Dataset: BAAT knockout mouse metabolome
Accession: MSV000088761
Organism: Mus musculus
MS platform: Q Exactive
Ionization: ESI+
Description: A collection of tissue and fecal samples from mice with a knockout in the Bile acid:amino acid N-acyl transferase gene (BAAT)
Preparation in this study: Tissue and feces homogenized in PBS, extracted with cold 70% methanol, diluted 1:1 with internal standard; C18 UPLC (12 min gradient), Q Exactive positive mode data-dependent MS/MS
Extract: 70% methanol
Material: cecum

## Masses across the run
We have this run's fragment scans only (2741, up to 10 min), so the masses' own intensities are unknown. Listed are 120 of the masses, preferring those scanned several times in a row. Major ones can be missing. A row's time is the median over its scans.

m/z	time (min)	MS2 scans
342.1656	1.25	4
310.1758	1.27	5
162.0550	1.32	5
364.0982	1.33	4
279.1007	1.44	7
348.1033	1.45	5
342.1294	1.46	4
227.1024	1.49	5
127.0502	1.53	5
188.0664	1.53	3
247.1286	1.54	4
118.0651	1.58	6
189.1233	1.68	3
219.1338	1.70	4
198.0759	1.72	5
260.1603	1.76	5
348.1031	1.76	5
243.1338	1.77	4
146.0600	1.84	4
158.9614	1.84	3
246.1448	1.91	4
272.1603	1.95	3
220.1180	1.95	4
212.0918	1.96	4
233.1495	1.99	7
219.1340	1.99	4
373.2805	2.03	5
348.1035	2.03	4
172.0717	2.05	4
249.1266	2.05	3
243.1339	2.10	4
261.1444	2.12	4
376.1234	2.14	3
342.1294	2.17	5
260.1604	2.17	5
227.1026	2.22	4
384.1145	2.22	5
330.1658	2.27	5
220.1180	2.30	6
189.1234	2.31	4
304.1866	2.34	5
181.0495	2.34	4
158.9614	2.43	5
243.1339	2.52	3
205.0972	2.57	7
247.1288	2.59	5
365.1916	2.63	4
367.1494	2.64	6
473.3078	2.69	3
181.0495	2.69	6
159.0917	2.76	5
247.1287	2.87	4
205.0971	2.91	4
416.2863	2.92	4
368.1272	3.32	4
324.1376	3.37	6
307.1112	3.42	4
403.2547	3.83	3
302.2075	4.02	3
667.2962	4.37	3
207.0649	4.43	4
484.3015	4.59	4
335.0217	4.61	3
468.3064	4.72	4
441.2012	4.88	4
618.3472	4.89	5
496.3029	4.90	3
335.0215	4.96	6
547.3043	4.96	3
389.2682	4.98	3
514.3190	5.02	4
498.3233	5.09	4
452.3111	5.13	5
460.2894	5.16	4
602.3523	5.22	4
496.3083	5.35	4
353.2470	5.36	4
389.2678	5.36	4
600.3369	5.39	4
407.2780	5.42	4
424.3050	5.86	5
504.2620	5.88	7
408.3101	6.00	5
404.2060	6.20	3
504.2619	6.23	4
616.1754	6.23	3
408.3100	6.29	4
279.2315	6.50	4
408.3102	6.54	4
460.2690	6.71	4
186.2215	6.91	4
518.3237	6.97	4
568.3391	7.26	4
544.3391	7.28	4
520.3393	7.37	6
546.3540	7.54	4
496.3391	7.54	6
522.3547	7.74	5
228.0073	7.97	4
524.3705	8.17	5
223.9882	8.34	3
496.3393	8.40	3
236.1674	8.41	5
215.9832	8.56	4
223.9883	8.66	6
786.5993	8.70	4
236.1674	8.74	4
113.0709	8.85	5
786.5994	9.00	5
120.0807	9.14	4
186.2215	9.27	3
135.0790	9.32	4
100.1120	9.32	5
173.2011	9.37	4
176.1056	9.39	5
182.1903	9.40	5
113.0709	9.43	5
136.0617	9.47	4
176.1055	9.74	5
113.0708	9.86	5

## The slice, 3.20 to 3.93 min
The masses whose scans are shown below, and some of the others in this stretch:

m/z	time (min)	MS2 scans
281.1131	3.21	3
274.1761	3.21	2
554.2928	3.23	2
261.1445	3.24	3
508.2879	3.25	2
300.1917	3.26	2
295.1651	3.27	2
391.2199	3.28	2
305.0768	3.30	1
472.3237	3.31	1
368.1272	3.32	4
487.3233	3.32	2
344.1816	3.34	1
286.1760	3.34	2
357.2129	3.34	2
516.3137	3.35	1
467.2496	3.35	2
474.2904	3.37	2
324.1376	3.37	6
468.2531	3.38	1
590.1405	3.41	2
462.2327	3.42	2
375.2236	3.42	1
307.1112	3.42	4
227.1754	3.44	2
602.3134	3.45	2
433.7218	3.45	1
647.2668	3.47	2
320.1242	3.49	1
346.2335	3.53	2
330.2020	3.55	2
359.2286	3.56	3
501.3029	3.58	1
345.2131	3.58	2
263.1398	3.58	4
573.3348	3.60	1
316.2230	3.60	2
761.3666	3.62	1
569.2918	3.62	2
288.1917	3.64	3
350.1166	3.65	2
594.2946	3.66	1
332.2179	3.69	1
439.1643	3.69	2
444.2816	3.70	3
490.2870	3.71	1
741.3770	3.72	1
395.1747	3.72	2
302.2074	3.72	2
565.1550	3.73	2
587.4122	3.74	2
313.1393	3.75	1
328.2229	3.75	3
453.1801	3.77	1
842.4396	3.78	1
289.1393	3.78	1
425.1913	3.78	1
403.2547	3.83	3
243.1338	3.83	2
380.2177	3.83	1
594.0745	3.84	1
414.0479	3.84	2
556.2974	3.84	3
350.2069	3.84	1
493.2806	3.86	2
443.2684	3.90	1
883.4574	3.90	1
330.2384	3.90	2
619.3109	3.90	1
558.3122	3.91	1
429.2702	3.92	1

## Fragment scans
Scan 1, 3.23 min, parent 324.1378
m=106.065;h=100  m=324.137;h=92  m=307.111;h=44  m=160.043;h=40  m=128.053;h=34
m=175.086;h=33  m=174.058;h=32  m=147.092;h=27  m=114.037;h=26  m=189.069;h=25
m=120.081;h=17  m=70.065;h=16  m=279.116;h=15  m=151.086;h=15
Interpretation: Composition C15H22N3O3S+; not identified further. (p = 1.00). Likely class: Carboxylic acids and derivatives.
Fragment ions:
- m/z 70.065 C4H8N+
- m/z 106.065 C7H8N+
- m/z 114.037 C5H8NS+
- m/z 120.081 C8H10N+
- m/z 128.053 C6H10NS+
- m/z 147.092 C9H11N2+
- m/z 151.086 C8H11N2O+
- m/z 160.043 C6H10NO2S+
- m/z 174.058 C7H12NO2S+
- m/z 175.086 C10H11N2O+
- m/z 189.069 C7H13N2O2S+
- m/z 279.116 C14H19N2O2S+
- m/z 307.111 C15H19N2O3S+
- m/z 324.137 C15H22N3O3S+ precursor

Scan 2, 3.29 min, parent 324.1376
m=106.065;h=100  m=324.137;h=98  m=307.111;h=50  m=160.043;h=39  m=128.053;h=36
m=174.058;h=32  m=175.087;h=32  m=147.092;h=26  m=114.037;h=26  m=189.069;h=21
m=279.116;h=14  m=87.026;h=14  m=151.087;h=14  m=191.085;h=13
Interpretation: Composition C15H22N3O3S+; not identified further. (p = 1.00).
Fragment ions:
- m/z 87.026 C4H7S+
- m/z 106.065 C7H8N+
- m/z 114.037 C5H8NS+
- m/z 128.053 C6H10NS+
- m/z 147.092 C9H11N2+
- m/z 151.087 C8H11N2O+
- m/z 160.043 C6H10NO2S+
- m/z 174.058 C7H12NO2S+
- m/z 175.087 C10H11N2O+
- m/z 189.069 C7H13N2O2S+
- m/z 191.085 C7H15N2O2S+
- m/z 279.116 C14H19N2O2S+
- m/z 307.111 C15H19N2O3S+
- m/z 324.137 C15H22N3O3S+ precursor

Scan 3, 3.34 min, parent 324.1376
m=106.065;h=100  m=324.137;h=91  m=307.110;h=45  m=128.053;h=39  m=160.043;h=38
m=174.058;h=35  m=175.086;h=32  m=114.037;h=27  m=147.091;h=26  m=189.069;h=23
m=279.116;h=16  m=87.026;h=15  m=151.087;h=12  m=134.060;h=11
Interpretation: Composition C15H22N3O3S+; not identified further. (p = 1.00). Likely class: Carboxylic acids and derivatives.
Fragment ions:
- m/z 87.026 C4H7S+
- m/z 106.065 C7H8N+
- m/z 114.037 C5H8NS+
- m/z 128.053 C6H10NS+
- m/z 134.060 C8H8NO+
- m/z 147.091 C9H11N2+
- m/z 151.087 C8H11N2O+
- m/z 160.043 C6H10NO2S+
- m/z 174.058 C7H12NO2S+
- m/z 175.086 C10H11N2O+
- m/z 189.069 C7H13N2O2S+
- m/z 279.116 C14H19N2O2S+
- m/z 307.110 C15H19N2O3S+
- m/z 324.137 C15H22N3O3S+ precursor

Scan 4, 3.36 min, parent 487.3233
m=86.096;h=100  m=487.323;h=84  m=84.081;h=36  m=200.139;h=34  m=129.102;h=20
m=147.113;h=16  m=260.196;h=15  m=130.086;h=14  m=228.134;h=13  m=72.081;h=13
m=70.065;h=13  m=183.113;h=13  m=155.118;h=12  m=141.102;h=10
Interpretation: C22H43N6O6+; most likely C22H42N6O6 as [M+H]+. No structure assigned. (p = 0.99).
Fragment ions:
- m/z 70.065 C4H8N+
- m/z 72.081 C4H10N+
- m/z 84.081 C5H10N+
- m/z 86.096 C5H12N+
- m/z 129.102 C6H13N2O+
- m/z 130.086 C6H12NO2+
- m/z 141.102 C7H13N2O+
- m/z 147.113 C6H15N2O2+
- m/z 155.118 C8H15N2O+
- m/z 183.113 C9H15N2O2+
- m/z 200.139 C9H18N3O2+
- m/z 228.134 C10H18N3O3+
- m/z 260.196 C12H26N3O3+
- m/z 487.323 C22H43N6O6+ precursor

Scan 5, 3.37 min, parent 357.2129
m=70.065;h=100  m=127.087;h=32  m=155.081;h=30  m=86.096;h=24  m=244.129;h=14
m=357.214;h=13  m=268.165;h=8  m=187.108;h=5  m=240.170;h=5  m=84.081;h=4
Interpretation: C16H29N4O5+; most likely C16H28N4O5 as [M+H]+. No structure assigned. (p = 0.97). Likely class: Polypeptides.
Fragment ions:
- m/z 70.065 C4H8N+
- m/z 84.081 C5H10N+
- m/z 86.096 C5H12N+
- m/z 127.087 C6H11N2O+
- m/z 155.081 C7H11N2O2+
- m/z 187.108 C8H15N2O3+
- m/z 240.170 C12H22N3O2+
- m/z 244.129 C10H18N3O4+
- m/z 268.165 C13H22N3O3+
- m/z 357.214 C16H29N4O5+ precursor
Candidates for C16H28N4O5 [M+H]+, with the chance of each:
- 8% CCC(C)C(NC(=O)CNC(=O)C1CCCN1)C(=O)NC(C)C(=O)O (in silico)
- 3% CC(C)CC(NC(=O)CNC(=O)C1CCCN1)C(=O)NC(C)C(=O)O (in silico)
- 89% something else

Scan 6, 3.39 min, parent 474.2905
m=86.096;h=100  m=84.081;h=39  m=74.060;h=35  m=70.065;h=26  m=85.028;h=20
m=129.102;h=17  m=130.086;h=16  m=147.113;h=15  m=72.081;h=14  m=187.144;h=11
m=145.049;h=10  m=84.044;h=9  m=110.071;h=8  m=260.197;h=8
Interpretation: Composition C21H40N5O7+; not identified further. (p = 0.97).
Fragment ions:
- m/z 70.065 C4H8N+
- m/z 72.081 C4H10N+
- m/z 74.060 C3H8NO+
- m/z 84.044 C4H6NO+
- m/z 84.081 C5H10N+
- m/z 85.028 C4H5O2+
- m/z 86.096 C5H12N+
- m/z 110.071 C5H8N3+
- m/z 129.102 C6H13N2O+
- m/z 130.086 C6H12NO2+
- m/z 145.049 C6H9O4+
- m/z 147.113 C6H15N2O2+
- m/z 187.144 C9H19N2O2+
- m/z 260.197 C12H26N3O3+

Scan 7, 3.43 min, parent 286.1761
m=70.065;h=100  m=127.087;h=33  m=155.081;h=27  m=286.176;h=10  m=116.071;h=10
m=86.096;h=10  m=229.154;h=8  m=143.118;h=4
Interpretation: C13H24N3O4+; most likely C13H23N3O4 as [M+H]+. No structure assigned. (p = 1.00).
Fragment ions:
- m/z 70.065 C4H8N+
- m/z 86.096 C5H12N+
- m/z 116.071 C5H10NO2+
- m/z 127.087 C6H11N2O+
- m/z 143.118 C7H15N2O+
- m/z 155.081 C7H11N2O2+
- m/z 229.154 C11H21N2O3+
- m/z 286.176 C13H24N3O4+ precursor
Candidates for C13H23N3O4 [M+H]+, with the chance of each:
- 16% Gly-Pro-Ile, CCC(C)C(NC(=O)C1CCCN1C(=O)CN)C(=O)O
- 10% Gly-Pro-Leu, CC(C)CC(NC(=O)C1CCCN1C(=O)CN)C(=O)O
- 74% something else

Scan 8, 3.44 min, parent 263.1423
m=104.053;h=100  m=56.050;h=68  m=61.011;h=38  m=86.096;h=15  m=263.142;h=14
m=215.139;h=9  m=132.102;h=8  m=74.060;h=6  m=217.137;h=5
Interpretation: C11H23N2O3S+; most likely C11H22N2O3S as [M+H]+. No structure assigned. (p = 1.00). Likely class: Carboxylic acids and derivatives.
Fragment ions:
- m/z 56.050 C3H6N+
- m/z 61.011 C2H5S+
- m/z 74.060 C3H8NO+
- m/z 86.096 C5H12N+
- m/z 104.053 C4H10NS+
- m/z 132.102 C6H14NO2+
- m/z 215.139 C10H19N2O3+
- m/z 217.137 C10H21N2OS+
- m/z 263.142 C11H23N2O3S+ precursor
Candidates for C11H22N2O3S [M+H]+, with the chance of each:
- 42% methionylisoleucine, CCC(C)C(NC(=O)C(N)CCSC)C(=O)O
- 17% Met-Leu, CSCCC(N)C(=O)NC(CC(C)C)C(=O)O
- 41% something else

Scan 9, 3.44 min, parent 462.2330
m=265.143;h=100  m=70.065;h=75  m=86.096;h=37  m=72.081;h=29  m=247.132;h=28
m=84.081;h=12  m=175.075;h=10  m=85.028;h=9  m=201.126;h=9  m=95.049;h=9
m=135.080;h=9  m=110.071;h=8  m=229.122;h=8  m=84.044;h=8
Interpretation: Composition C21H36NO10+; not identified further. (p = 0.92). Likely class: Prenol lipids.
Fragment ions:
- m/z 85.028 C4H5O2+
- m/z 95.049 C6H7O+
- m/z 135.080 C9H11O+
- m/z 175.075 C11H11O2+
- m/z 229.122 C15H17O2+
- m/z 247.132 C15H19O3+
- m/z 265.143 C15H21O4+

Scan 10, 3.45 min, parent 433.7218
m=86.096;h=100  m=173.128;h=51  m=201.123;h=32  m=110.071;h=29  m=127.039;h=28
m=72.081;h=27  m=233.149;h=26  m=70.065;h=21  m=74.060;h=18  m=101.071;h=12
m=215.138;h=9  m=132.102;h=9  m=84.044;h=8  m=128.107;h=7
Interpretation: Low-mass fragments fit 173.128 C8H17N2O2+, 132.102 C6H14NO2+, 128.107 C7H14NO+, 127.039 C6H7O3+, 110.071 C5H8N3+, 101.071 C4H9N2O+, 86.096 C5H12N+, 84.044 C4H6NO+, 74.060 C3H8NO+, 72.081 C4H10N+, 70.065 C4H8N+. Possible markers: 110.071 (histidine immonium), 86.096 (leucine or isoleucine immonium), 70.065 (proline immonium).

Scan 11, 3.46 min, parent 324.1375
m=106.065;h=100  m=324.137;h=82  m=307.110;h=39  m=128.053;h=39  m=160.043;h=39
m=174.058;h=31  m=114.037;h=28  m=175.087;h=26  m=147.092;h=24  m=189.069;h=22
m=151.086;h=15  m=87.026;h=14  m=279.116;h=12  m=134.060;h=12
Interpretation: Composition C15H22N3O3S+; not identified further. (p = 1.00).
Fragment ions:
- m/z 87.026 C4H7S+
- m/z 106.065 C7H8N+
- m/z 114.037 C5H8NS+
- m/z 128.053 C6H10NS+
- m/z 134.060 C8H8NO+
- m/z 147.092 C9H11N2+
- m/z 151.086 C8H11N2O+
- m/z 160.043 C6H10NO2S+
- m/z 174.058 C7H12NO2S+
- m/z 175.087 C10H11N2O+
- m/z 189.069 C7H13N2O2S+
- m/z 279.116 C14H19N2O2S+
- m/z 307.110 C15H19N2O3S+
- m/z 324.137 C15H22N3O3S+ precursor

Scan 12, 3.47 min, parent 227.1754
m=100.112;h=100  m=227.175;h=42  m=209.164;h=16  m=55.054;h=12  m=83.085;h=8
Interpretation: Composition C12H23N2O2+; not identified further. (p = 1.00).
Fragment ions:
- m/z 55.054 C4H7+
- m/z 83.085 C6H11+
- m/z 100.112 C6H14N+
- m/z 209.164 C12H21N2O+
- m/z 227.175 C12H23N2O2+ precursor

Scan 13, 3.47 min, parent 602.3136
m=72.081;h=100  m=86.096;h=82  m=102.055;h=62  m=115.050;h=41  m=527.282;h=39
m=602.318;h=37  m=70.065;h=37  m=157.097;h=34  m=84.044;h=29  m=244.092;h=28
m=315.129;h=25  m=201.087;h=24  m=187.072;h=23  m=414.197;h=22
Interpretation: C25H44N7O10+; most likely C25H43N7O10 as [M+H]+. No structure assigned. (p = 0.98). Likely class: Polypeptides.
Fragment ions:
- m/z 70.065 C4H8N+
- m/z 72.081 C4H10N+
- m/z 84.044 C4H6NO+
- m/z 86.096 C5H12N+
- m/z 102.055 C4H8NO2+
- m/z 115.050 C4H7N2O2+
- m/z 157.097 C7H13N2O2+
- m/z 201.087 C8H13N2O4+
- m/z 244.092 C9H14N3O5+
- m/z 414.197 C17H28N5O7+
- m/z 527.282 C23H39N6O8+
- m/z 602.318 C25H44N7O10+ precursor

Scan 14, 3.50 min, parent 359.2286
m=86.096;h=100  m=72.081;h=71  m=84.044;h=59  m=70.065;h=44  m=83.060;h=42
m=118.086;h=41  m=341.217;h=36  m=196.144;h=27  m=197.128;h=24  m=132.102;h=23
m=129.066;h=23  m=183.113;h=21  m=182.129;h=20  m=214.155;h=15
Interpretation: C16H31N4O5+; most likely C16H30N4O5 as [M+H]+. No structure assigned. (p = 1.00).
Fragment ions:
- m/z 70.065 C4H8N+
- m/z 72.081 C4H10N+
- m/z 83.060 C4H7N2+
- m/z 84.044 C4H6NO+
- m/z 86.096 C5H12N+
- m/z 118.086 C5H12NO2+
- m/z 129.066 C5H9N2O2+
- m/z 132.102 C6H14NO2+
- m/z 182.129 C9H16N3O+
- m/z 183.113 C9H15N2O2+
- m/z 196.144 C10H18N3O+
- m/z 197.128 C10H17N2O2+
- m/z 214.155 C10H20N3O2+
- m/z 341.217 C16H29N4O4+
Candidates for C16H30N4O5 [M+H]+, with the chance of each:
- 25% Gln-Ile-Val, CCC(C)C(NC(=O)C(N)CCC(N)=O)C(=O)NC(C(=O)O)C(C)C
- 6% Gln-Leu-Val, CC(C)CC(NC(=O)C(N)CCC(N)=O)C(=O)NC(C(=O)O)C(C)C
- 4% Gln-Val-Ile, CCC(C)C(NC(=O)C(NC(=O)C(N)CCC(N)=O)C(C)C)C(=O)O
- 65% something else

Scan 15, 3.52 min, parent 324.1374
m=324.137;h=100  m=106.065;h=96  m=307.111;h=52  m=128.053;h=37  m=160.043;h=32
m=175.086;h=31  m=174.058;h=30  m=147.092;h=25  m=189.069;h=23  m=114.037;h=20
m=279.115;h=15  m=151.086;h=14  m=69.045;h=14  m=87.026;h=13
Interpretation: Composition C15H22N3O3S+; not identified further. (p = 1.00). Likely class: Carboxylic acids and derivatives.
Fragment ions:
- m/z 69.045 C3H5N2+
- m/z 87.026 C4H7S+
- m/z 106.065 C7H8N+
- m/z 114.037 C5H8NS+
- m/z 128.053 C6H10NS+
- m/z 147.092 C9H11N2+
- m/z 151.086 C8H11N2O+
- m/z 160.043 C6H10NO2S+
- m/z 174.058 C7H12NO2S+
- m/z 175.086 C10H11N2O+
- m/z 189.069 C7H13N2O2S+
- m/z 279.115 C14H19N2O2S+
- m/z 307.111 C15H19N2O3S+
- m/z 324.137 C15H22N3O3S+ precursor

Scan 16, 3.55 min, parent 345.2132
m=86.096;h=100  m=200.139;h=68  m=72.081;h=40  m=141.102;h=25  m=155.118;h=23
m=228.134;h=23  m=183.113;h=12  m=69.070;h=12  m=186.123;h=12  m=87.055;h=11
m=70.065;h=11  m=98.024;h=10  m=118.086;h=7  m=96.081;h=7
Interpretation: C15H29N4O5+; most likely C15H28N4O5 as [M+H]+. No structure assigned. (p = 0.95).
Fragment ions:
- m/z 69.070 C5H9+
- m/z 70.065 C4H8N+
- m/z 72.081 C4H10N+
- m/z 86.096 C5H12N+
- m/z 87.055 C3H7N2O+
- m/z 96.081 C6H10N+
- m/z 98.024 C4H4NO2+
- m/z 118.086 C5H12NO2+
- m/z 141.102 C7H13N2O+
- m/z 155.118 C8H15N2O+
- m/z 183.113 C9H15N2O2+
- m/z 186.123 C8H16N3O2+
- m/z 200.139 C9H18N3O2+
- m/z 228.134 C10H18N3O3+
Candidates for C15H28N4O5 [M+H]+, with the chance of each:
- 11% Asn-Val-Ile, CCC(C)C(NC(=O)C(NC(=O)C(N)CC(N)=O)C(C)C)C(=O)O
- 5% Asn-Val-Leu, CC(C)CC(NC(=O)C(NC(=O)C(N)CC(N)=O)C(C)C)C(=O)O
- 84% something else

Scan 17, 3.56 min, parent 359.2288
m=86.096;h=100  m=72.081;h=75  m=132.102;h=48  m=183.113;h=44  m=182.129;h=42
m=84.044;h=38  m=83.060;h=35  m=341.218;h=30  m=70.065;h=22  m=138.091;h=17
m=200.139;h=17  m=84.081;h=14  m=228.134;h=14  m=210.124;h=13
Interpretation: C16H31N4O5+; most likely C16H30N4O5 as [M+H]+. No structure assigned. (p = 0.98).
Fragment ions:
- m/z 70.065 C4H8N+
- m/z 72.081 C4H10N+
- m/z 83.060 C4H7N2+
- m/z 84.044 C4H6NO+
- m/z 84.081 C5H10N+
- m/z 86.096 C5H12N+
- m/z 132.102 C6H14NO2+
- m/z 138.091 C8H12NO+
- m/z 182.129 C9H16N3O+
- m/z 183.113 C9H15N2O2+
- m/z 200.139 C9H18N3O2+
- m/z 210.124 C10H16N3O2+
- m/z 228.134 C10H18N3O3+
- m/z 341.218 C16H29N4O4+

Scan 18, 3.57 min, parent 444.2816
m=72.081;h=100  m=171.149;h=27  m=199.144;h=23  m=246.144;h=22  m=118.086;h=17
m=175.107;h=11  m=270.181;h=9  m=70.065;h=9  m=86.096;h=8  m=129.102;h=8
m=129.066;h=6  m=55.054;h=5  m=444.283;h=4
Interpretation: C20H38N5O6+; most likely C20H37N5O6 as [M+H]+. No structure assigned. (p = 0.99). Likely class: Polypeptides.
Fragment ions:
- m/z 55.054 C4H7+
- m/z 70.065 C4H8N+
- m/z 72.081 C4H10N+
- m/z 86.096 C5H12N+
- m/z 118.086 C5H12NO2+
- m/z 129.066 C5H9N2O2+
- m/z 129.102 C6H13N2O+
- m/z 171.149 C9H19N2O+
- m/z 175.107 C7H15N2O3+
- m/z 199.144 C10H19N2O2+
- m/z 246.144 C10H20N3O4+
- m/z 270.181 C13H24N3O3+
- m/z 444.283 C20H38N5O6+ precursor
Candidates for C20H37N5O6 [M+H]+, with the chance of each:
- 21% CC(NC(=O)C(NC(=O)C(N)C(C)C)C(C)C)C(=O)NCC(=O)NC(C(=O)O)C(C)C (in silico)
- 79% something else

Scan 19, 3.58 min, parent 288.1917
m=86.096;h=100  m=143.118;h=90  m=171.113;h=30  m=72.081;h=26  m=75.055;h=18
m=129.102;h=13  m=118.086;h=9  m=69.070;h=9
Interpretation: C13H26N3O4+; most likely C13H25N3O4 as [M+H]+. No structure assigned. (p = 1.00).
Fragment ions:
- m/z 69.070 C5H9+
- m/z 72.081 C4H10N+
- m/z 75.055 C2H7N2O+
- m/z 86.096 C5H12N+
- m/z 118.086 C5H12NO2+
- m/z 129.102 C6H13N2O+
- m/z 143.118 C7H15N2O+
- m/z 171.113 C8H15N2O2+
Candidates for C13H25N3O4 [M+H]+, with the chance of each:
- 23% Gly-Ile-Val, CCC(C)C(NC(=O)CN)C(=O)NC(C(=O)O)C(C)C
- 7% Gly-Leu-Val, CC(C)CC(NC(=O)CN)C(=O)NC(C(=O)O)C(C)C
- 70% something else

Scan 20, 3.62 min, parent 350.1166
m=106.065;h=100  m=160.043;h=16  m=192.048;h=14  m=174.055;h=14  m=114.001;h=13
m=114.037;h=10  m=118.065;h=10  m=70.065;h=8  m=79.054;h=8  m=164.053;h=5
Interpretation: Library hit: Ampicillin; C16H19N3O4S; [M+H]+; CC1(C)SC2C(NC(=O)C(N)c3ccccc3)C(=O)N2C1C(=O)O.
Fragment ions:
- m/z 70.065 C4H8N+
- m/z 79.054 C6H7+ (*c1ccccc1)
- m/z 106.065 C7H8N+ (*C(N)c1ccccc1)
- m/z 114.001 C4H4NOS+
- m/z 114.037 C5H8NS+
- m/z 118.065 C8H8N+
- m/z 160.043 C6H10NO2S+
- m/z 164.053 C9H10NS+
- m/z 174.055 C10H8NO2+
- m/z 192.048 C10H10NOS+

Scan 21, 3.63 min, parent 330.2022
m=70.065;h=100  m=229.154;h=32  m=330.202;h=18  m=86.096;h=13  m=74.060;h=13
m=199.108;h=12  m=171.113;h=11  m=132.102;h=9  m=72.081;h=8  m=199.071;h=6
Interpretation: C15H28N3O5+; most likely C15H27N3O5 as [M+H]+. No structure assigned. (p = 0.98).
Fragment ions:
- m/z 70.065 C4H8N+
- m/z 72.081 C4H10N+
- m/z 74.060 C3H8NO+
- m/z 86.096 C5H12N+
- m/z 132.102 C6H14NO2+
- m/z 171.113 C8H15N2O2+
- m/z 199.071 C8H11N2O4+
- m/z 199.108 C9H15N2O3+
- m/z 229.154 C11H21N2O3+
- m/z 330.202 C15H28N3O5+ precursor
Candidates for C15H27N3O5 [M+H]+, with the chance of each:
- 50% Thr-Pro-Ile, CCC(C)C(NC(=O)C1CCCN1C(=O)C(N)C(C)O)C(=O)O
- 9% Thr-Pro-Leu, CC(C)CC(NC(=O)C1CCCN1C(=O)C(N)C(C)O)C(=O)O
- 41% something else

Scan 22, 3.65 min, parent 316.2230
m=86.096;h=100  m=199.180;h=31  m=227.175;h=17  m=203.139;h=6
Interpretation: C15H30N3O4+; most likely C15H29N3O4 as [M+H]+. No structure assigned. (p = 1.00). Likely class: Polypeptides.
Fragment ions:
- m/z 86.096 C5H12N+
- m/z 199.180 C11H23N2O+
- m/z 203.139 C9H19N2O3+
- m/z 227.175 C12H23N2O2+
Candidates for C15H29N3O4 [M+H]+, with the chance of each:
- 9% Ile-Ile-Ala, CCC(C)C(N)C(=O)NC(C(=O)NC(C)C(=O)O)C(C)CC
- 6% Leu-Leu-Ala, CC(C)CC(N)C(=O)NC(CC(C)C)C(=O)NC(C)C(=O)O
- 6% Ile-Leu-Ala, CCC(C)C(N)C(=O)NC(CC(C)C)C(=O)NC(C)C(=O)O
- 5% Leu-Ile-Ala, CCC(C)C(NC(=O)C(N)CC(C)C)C(=O)NC(C)C(=O)O
- 74% something else

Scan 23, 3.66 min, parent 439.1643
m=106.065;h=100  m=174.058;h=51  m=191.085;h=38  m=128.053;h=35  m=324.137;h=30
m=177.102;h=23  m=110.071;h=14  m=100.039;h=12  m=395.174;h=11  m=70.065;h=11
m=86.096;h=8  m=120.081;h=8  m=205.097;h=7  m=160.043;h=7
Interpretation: C19H27N4O6S+; most likely C19H26N4O6S as [M+H]+. No structure assigned. (p = 0.91). Likely class: Carboxylic acids and derivatives.
Fragment ions:
- m/z 70.065 C4H8N+
- m/z 86.096 C5H12N+
- m/z 100.039 C4H6NO2+
- m/z 106.065 C7H8N+
- m/z 110.071 C5H8N3+
- m/z 120.081 C8H10N+
- m/z 128.053 C6H10NS+
- m/z 160.043 C6H10NO2S+
- m/z 174.058 C7H12NO2S+
- m/z 177.102 C10H13N2O+
- m/z 205.097 C11H13N2O2+
- m/z 324.137 C15H22N3O3S+
- m/z 395.174 C18H27N4O4S+

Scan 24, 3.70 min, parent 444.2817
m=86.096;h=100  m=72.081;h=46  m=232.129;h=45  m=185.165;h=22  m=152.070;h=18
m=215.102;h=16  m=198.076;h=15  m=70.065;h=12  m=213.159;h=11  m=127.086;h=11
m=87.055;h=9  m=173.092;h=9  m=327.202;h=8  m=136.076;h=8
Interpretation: C20H38N5O6+; most likely C20H37N5O6 as [M+H]+. No structure assigned. (p = 0.98). Likely class: Polypeptides.
Fragment ions:
- m/z 70.065 C4H8N+
- m/z 72.081 C4H10N+
- m/z 86.096 C5H12N+
- m/z 87.055 C3H7N2O+
- m/z 127.086 C6H11N2O+
- m/z 136.076 C8H10NO+
- m/z 152.070 C8H10NO2+
- m/z 173.092 C7H13N2O3+
- m/z 185.165 C10H21N2O+
- m/z 198.076 C9H12NO4+
- m/z 213.159 C11H21N2O2+
- m/z 215.102 C9H15N2O4+
- m/z 232.129 C9H18N3O4+
- m/z 327.202 C15H27N4O4+
Candidates for C20H37N5O6 [M+H]+, with the chance of each:
- 8% CCC(C)C(N)C(=O)NC(C(=O)NC(CC(N)=O)C(=O)NC(C(=O)O)C(C)C)C(C)C (in silico)
- 3% CC(C)CC(N)C(=O)NC(C(=O)NC(CC(N)=O)C(=O)NC(C(=O)O)C(C)C)C(C)C (in silico)
- 89% something else

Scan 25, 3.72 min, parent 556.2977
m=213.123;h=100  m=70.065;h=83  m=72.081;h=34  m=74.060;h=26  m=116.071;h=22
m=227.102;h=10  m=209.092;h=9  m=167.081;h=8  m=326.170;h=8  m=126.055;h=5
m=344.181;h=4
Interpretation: C25H42N5O9+; most likely C25H41N5O9 as [M+H]+. No structure assigned. (p = 0.99). Likely class: Polypeptides.
Fragment ions:
- m/z 70.065 C4H8N+
- m/z 72.081 C4H10N+
- m/z 74.060 C3H8NO+
- m/z 116.071 C5H10NO2+
- m/z 126.055 C6H8NO2+
- m/z 167.081 C8H11N2O2+
- m/z 209.092 C10H13N2O3+
- m/z 213.123 C10H17N2O3+
- m/z 227.102 C10H15N2O4+
- m/z 326.170 C15H24N3O5+
- m/z 344.181 C15H26N3O6+
Candidates for C25H41N5O9 [M+H]+, with the chance of each:
- 20% CC(=O)NC(C(=O)NC(C(=O)NC(C(=O)N1CCCC1C(=O)N1CCCC1C(=O)O)C(C)C)C(C)O)C(C)O (in silico)
- 80% something else

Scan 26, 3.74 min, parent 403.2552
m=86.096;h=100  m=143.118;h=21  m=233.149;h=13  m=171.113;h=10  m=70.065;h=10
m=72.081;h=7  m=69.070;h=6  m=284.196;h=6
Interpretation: C18H35N4O6+; most likely C18H34N4O6 as [M+H]+. No structure assigned. (p = 0.99). Likely class: Polypeptides.
Fragment ions:
- m/z 69.070 C5H9+
- m/z 70.065 C4H8N+
- m/z 72.081 C4H10N+
- m/z 86.096 C5H12N+
- m/z 143.118 C7H15N2O+
- m/z 171.113 C8H15N2O2+
- m/z 233.149 C10H21N2O4+
- m/z 284.196 C14H26N3O3+

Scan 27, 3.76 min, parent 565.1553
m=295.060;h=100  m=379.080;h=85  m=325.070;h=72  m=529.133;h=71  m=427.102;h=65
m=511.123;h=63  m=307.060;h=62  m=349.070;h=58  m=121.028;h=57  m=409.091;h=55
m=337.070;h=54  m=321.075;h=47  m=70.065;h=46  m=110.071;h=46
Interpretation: Level 2: Isoschaftoside | C26H28O14 | [M+H]+ | O=c1cc(-c2ccc(O)cc2)oc2c(C3OC(CO)C(O)C(O)C3O)c(O)c(C3OCC(O)C(O)C3O)c(O)c12 The spectrum does not separate it from Schaftoside (O=c1cc(-c2ccc(O)cc2)oc2c(C3OCC(O)C(O)C3O)c(O)c(C3OC(CO)C(O)C(O)C3O)c(O)c12). Class: Flavonoids.
Fragment ions:
- m/z 121.028 C7H5O2+
- m/z 295.060 C17H11O5+
- m/z 307.060 C18H11O5+
- m/z 321.075 C19H13O5+
- m/z 325.070 C18H13O6+
- m/z 337.070 C19H13O6+
- m/z 427.102 C22H19O9+
- m/z 511.123 C26H23O11+
- m/z 529.133 C26H25O12+

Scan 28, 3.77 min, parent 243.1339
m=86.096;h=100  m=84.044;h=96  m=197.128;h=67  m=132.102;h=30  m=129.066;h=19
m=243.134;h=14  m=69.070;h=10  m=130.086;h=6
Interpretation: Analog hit: Pyroglutamylvaline | CC(C)C(NC(=O)C1CCC(=O)N1)C(=O)O | [M+H]+ | delta +14.0157 | +CH2. Likely C11H18N2O4, observed as [M+H]+. Reads as one more CH2 (methylated form or homolog). The scaffold is a hypothesis.
Fragment ions:
- m/z 69.070 C5H9+
- m/z 84.044 C4H6NO+
- m/z 86.096 C5H12N+
- m/z 129.066 C5H9N2O2+
- m/z 130.086 C6H12NO2+
- m/z 132.102 C6H14NO2+
- m/z 197.128 C10H17N2O2+
- m/z 243.134 C11H19N2O4+ precursor

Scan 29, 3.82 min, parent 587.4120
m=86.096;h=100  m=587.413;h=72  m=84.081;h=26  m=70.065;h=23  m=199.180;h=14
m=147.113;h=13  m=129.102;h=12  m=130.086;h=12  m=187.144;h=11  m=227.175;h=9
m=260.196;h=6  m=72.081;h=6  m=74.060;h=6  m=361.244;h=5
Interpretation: C28H55N6O7+; most likely C28H54N6O7 as [M+H]+. No structure assigned. (p = 0.94). Likely class: Carboxylic acids and derivatives.
Fragment ions:
- m/z 70.065 C4H8N+
- m/z 72.081 C4H10N+
- m/z 74.060 C3H8NO+
- m/z 84.081 C5H10N+
- m/z 86.096 C5H12N+
- m/z 129.102 C6H13N2O+
- m/z 130.086 C6H12NO2+
- m/z 147.113 C6H15N2O2+
- m/z 187.144 C9H19N2O2+
- m/z 199.180 C11H23N2O+
- m/z 227.175 C12H23N2O2+
- m/z 260.196 C12H26N3O3+
- m/z 361.244 C16H33N4O5+
- m/z 587.413 C28H55N6O7+ precursor

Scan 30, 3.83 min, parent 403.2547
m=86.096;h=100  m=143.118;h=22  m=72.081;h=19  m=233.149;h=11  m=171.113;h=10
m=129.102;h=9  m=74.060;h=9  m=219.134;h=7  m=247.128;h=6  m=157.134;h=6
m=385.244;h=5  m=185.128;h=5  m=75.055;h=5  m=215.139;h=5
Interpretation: C18H35N4O6+; most likely C18H34N4O6 as [M+H]+. No structure assigned. (p = 0.97). Likely class: Polypeptides.
Fragment ions:
- m/z 72.081 C4H10N+
- m/z 74.060 C3H8NO+
- m/z 75.055 C2H7N2O+
- m/z 86.096 C5H12N+
- m/z 129.102 C6H13N2O+
- m/z 143.118 C7H15N2O+
- m/z 157.134 C8H17N2O+
- m/z 171.113 C8H15N2O2+
- m/z 185.128 C9H17N2O2+
- m/z 215.139 C10H19N2O3+
- m/z 219.134 C9H19N2O4+
- m/z 233.149 C10H21N2O4+
- m/z 247.128 C10H19N2O5+
- m/z 385.244 C18H33N4O5+

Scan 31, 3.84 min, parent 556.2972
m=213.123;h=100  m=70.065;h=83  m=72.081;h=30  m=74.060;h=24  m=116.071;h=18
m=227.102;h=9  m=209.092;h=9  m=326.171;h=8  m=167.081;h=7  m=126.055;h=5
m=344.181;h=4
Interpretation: C25H42N5O9+; most likely C25H41N5O9 as [M+H]+. No structure assigned. (p = 0.99). Likely class: Polypeptides.
Fragment ions:
- m/z 70.065 C4H8N+
- m/z 72.081 C4H10N+
- m/z 74.060 C3H8NO+
- m/z 116.071 C5H10NO2+
- m/z 126.055 C6H8NO2+
- m/z 167.081 C8H11N2O2+
- m/z 209.092 C10H13N2O3+
- m/z 213.123 C10H17N2O3+
- m/z 227.102 C10H15N2O4+
- m/z 326.171 C15H24N3O5+
- m/z 344.181 C15H26N3O6+
Candidates for C25H41N5O9 [M+H]+, with the chance of each:
- 20% CC(=O)NC(C(=O)NC(C(=O)NC(C(=O)N1CCCC1C(=O)N1CCCC1C(=O)O)C(C)C)C(C)O)C(C)O (in silico)
- 80% something else

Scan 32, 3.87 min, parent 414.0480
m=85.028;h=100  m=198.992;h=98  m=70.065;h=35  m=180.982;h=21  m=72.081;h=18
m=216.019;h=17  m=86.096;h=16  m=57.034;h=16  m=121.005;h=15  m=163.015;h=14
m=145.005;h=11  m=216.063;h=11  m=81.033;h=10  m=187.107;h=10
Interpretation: Composition C12H23Cl3NO8+; not identified further. (p = 1.00). Likely class: Organooxygen compounds.
Fragment ions:
- m/z 57.034 C3H5O+
- m/z 81.033 C5H5O+
- m/z 85.028 C4H5O2+
- m/z 121.005 C4H6ClO2+
- m/z 145.005 C6H6ClO2+
- m/z 163.015 C6H8ClO3+
- m/z 180.982 C6H7Cl2O2+
- m/z 198.992 C6H9Cl2O3+
- m/z 216.019 C6H12Cl2NO3+
- m/z 216.063 C6H15ClNO5+

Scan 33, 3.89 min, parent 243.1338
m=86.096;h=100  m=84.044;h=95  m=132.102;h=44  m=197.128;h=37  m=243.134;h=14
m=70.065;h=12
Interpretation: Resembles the [M+H]+ spectrum of Pyroglutamylvaline (CC(C)C(NC(=O)C1CCC(=O)N1)C(=O)O, m/z 229.1183); the precursor differs by +CH2. Ion C11H19N2O4+, neutral C11H18N2O4. Likely change: one more CH2 (methylated form or homolog). Treat the relationship as a lead only.
Fragment ions:
- m/z 70.065 C4H8N+
- m/z 84.044 C4H6NO+
- m/z 86.096 C5H12N+
- m/z 132.102 C6H14NO2+
- m/z 197.128 C10H17N2O2+
- m/z 243.134 C11H19N2O4+ precursor

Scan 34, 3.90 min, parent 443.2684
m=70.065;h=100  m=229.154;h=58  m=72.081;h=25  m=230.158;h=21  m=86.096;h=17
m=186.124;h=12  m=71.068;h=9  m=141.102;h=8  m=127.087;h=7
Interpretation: C20H36N5O6+; most likely C20H35N5O6 as [M+H]+. No structure assigned. What was isolated is the M+1 isotope of that ion. (p = 0.87)

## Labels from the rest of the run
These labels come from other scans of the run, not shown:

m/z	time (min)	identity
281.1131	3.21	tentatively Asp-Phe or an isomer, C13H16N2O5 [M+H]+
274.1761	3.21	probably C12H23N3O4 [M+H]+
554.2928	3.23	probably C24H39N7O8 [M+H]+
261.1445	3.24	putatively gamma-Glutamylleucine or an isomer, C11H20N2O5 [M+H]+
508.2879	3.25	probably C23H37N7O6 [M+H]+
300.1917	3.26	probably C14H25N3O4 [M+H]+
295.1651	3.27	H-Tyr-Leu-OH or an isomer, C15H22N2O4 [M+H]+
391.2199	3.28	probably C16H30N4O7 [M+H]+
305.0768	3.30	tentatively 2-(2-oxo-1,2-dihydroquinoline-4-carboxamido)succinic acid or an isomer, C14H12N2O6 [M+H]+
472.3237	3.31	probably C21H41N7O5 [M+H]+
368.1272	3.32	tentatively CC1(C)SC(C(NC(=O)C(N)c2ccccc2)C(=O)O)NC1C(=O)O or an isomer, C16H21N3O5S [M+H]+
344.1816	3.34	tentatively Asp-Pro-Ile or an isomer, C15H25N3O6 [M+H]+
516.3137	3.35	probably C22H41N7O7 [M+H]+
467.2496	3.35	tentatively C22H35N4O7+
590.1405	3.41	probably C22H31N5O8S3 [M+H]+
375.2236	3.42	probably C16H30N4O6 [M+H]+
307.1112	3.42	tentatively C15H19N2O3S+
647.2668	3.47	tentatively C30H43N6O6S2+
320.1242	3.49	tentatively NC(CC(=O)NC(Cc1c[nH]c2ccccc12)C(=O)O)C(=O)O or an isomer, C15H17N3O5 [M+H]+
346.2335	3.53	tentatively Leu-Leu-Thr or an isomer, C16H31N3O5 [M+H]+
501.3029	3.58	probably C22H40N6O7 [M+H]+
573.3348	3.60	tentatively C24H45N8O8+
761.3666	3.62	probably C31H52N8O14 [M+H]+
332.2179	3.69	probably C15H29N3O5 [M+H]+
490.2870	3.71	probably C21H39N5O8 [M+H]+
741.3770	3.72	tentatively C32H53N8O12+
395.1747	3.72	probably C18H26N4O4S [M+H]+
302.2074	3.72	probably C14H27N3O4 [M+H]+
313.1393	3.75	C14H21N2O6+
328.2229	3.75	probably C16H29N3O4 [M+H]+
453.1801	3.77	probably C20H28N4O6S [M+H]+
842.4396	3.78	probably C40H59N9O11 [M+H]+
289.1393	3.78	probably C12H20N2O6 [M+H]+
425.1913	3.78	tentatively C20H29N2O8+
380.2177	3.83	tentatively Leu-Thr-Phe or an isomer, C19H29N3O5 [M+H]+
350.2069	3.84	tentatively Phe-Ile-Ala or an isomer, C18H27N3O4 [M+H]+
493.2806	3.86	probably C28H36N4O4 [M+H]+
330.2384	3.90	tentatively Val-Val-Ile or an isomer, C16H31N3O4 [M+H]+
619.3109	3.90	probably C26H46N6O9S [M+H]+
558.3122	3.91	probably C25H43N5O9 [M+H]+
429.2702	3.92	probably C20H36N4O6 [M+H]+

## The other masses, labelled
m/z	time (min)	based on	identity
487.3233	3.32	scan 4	probably C22H42N6O6 [M+H]+
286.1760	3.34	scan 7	probably C13H23N3O4 [M+H]+
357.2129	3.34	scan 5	probably C16H28N4O5 [M+H]+
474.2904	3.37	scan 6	C21H40N5O7+
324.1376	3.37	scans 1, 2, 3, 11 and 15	C15H22N3O3S+
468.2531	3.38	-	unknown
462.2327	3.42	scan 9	C21H36NO10+
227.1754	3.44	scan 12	C12H23N2O2+
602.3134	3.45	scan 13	probably C25H43N7O10 [M+H]+
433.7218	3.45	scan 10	unknown
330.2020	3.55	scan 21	probably C15H27N3O5 [M+H]+
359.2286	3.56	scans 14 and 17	probably C16H30N4O5 [M+H]+
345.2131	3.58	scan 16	probably C15H28N4O5 [M+H]+
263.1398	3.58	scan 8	probably C11H22N2O3S [M+H]+
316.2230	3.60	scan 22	probably C15H29N3O4 [M+H]+
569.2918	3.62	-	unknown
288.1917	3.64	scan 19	probably C13H25N3O4 [M+H]+
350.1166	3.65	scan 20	putatively Ampicillin, C16H19N3O4S [M+H]+
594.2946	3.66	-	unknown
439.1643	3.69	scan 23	probably C19H26N4O6S [M+H]+
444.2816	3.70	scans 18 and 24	probably C20H37N5O6 [M+H]+
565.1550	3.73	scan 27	putatively Isoschaftoside or an isomer, C26H28O14 [M+H]+
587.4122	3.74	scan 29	probably C28H54N6O7 [M+H]+
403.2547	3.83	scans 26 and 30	probably C18H34N4O6 [M+H]+
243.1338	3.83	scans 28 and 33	probably C11H18N2O4 [M+H]+
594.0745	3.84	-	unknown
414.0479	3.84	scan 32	C12H23Cl3NO8+
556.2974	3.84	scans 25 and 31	probably C25H41N5O9 [M+H]+
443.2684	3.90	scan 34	perhaps an isotope peak of C20H36N5O6+
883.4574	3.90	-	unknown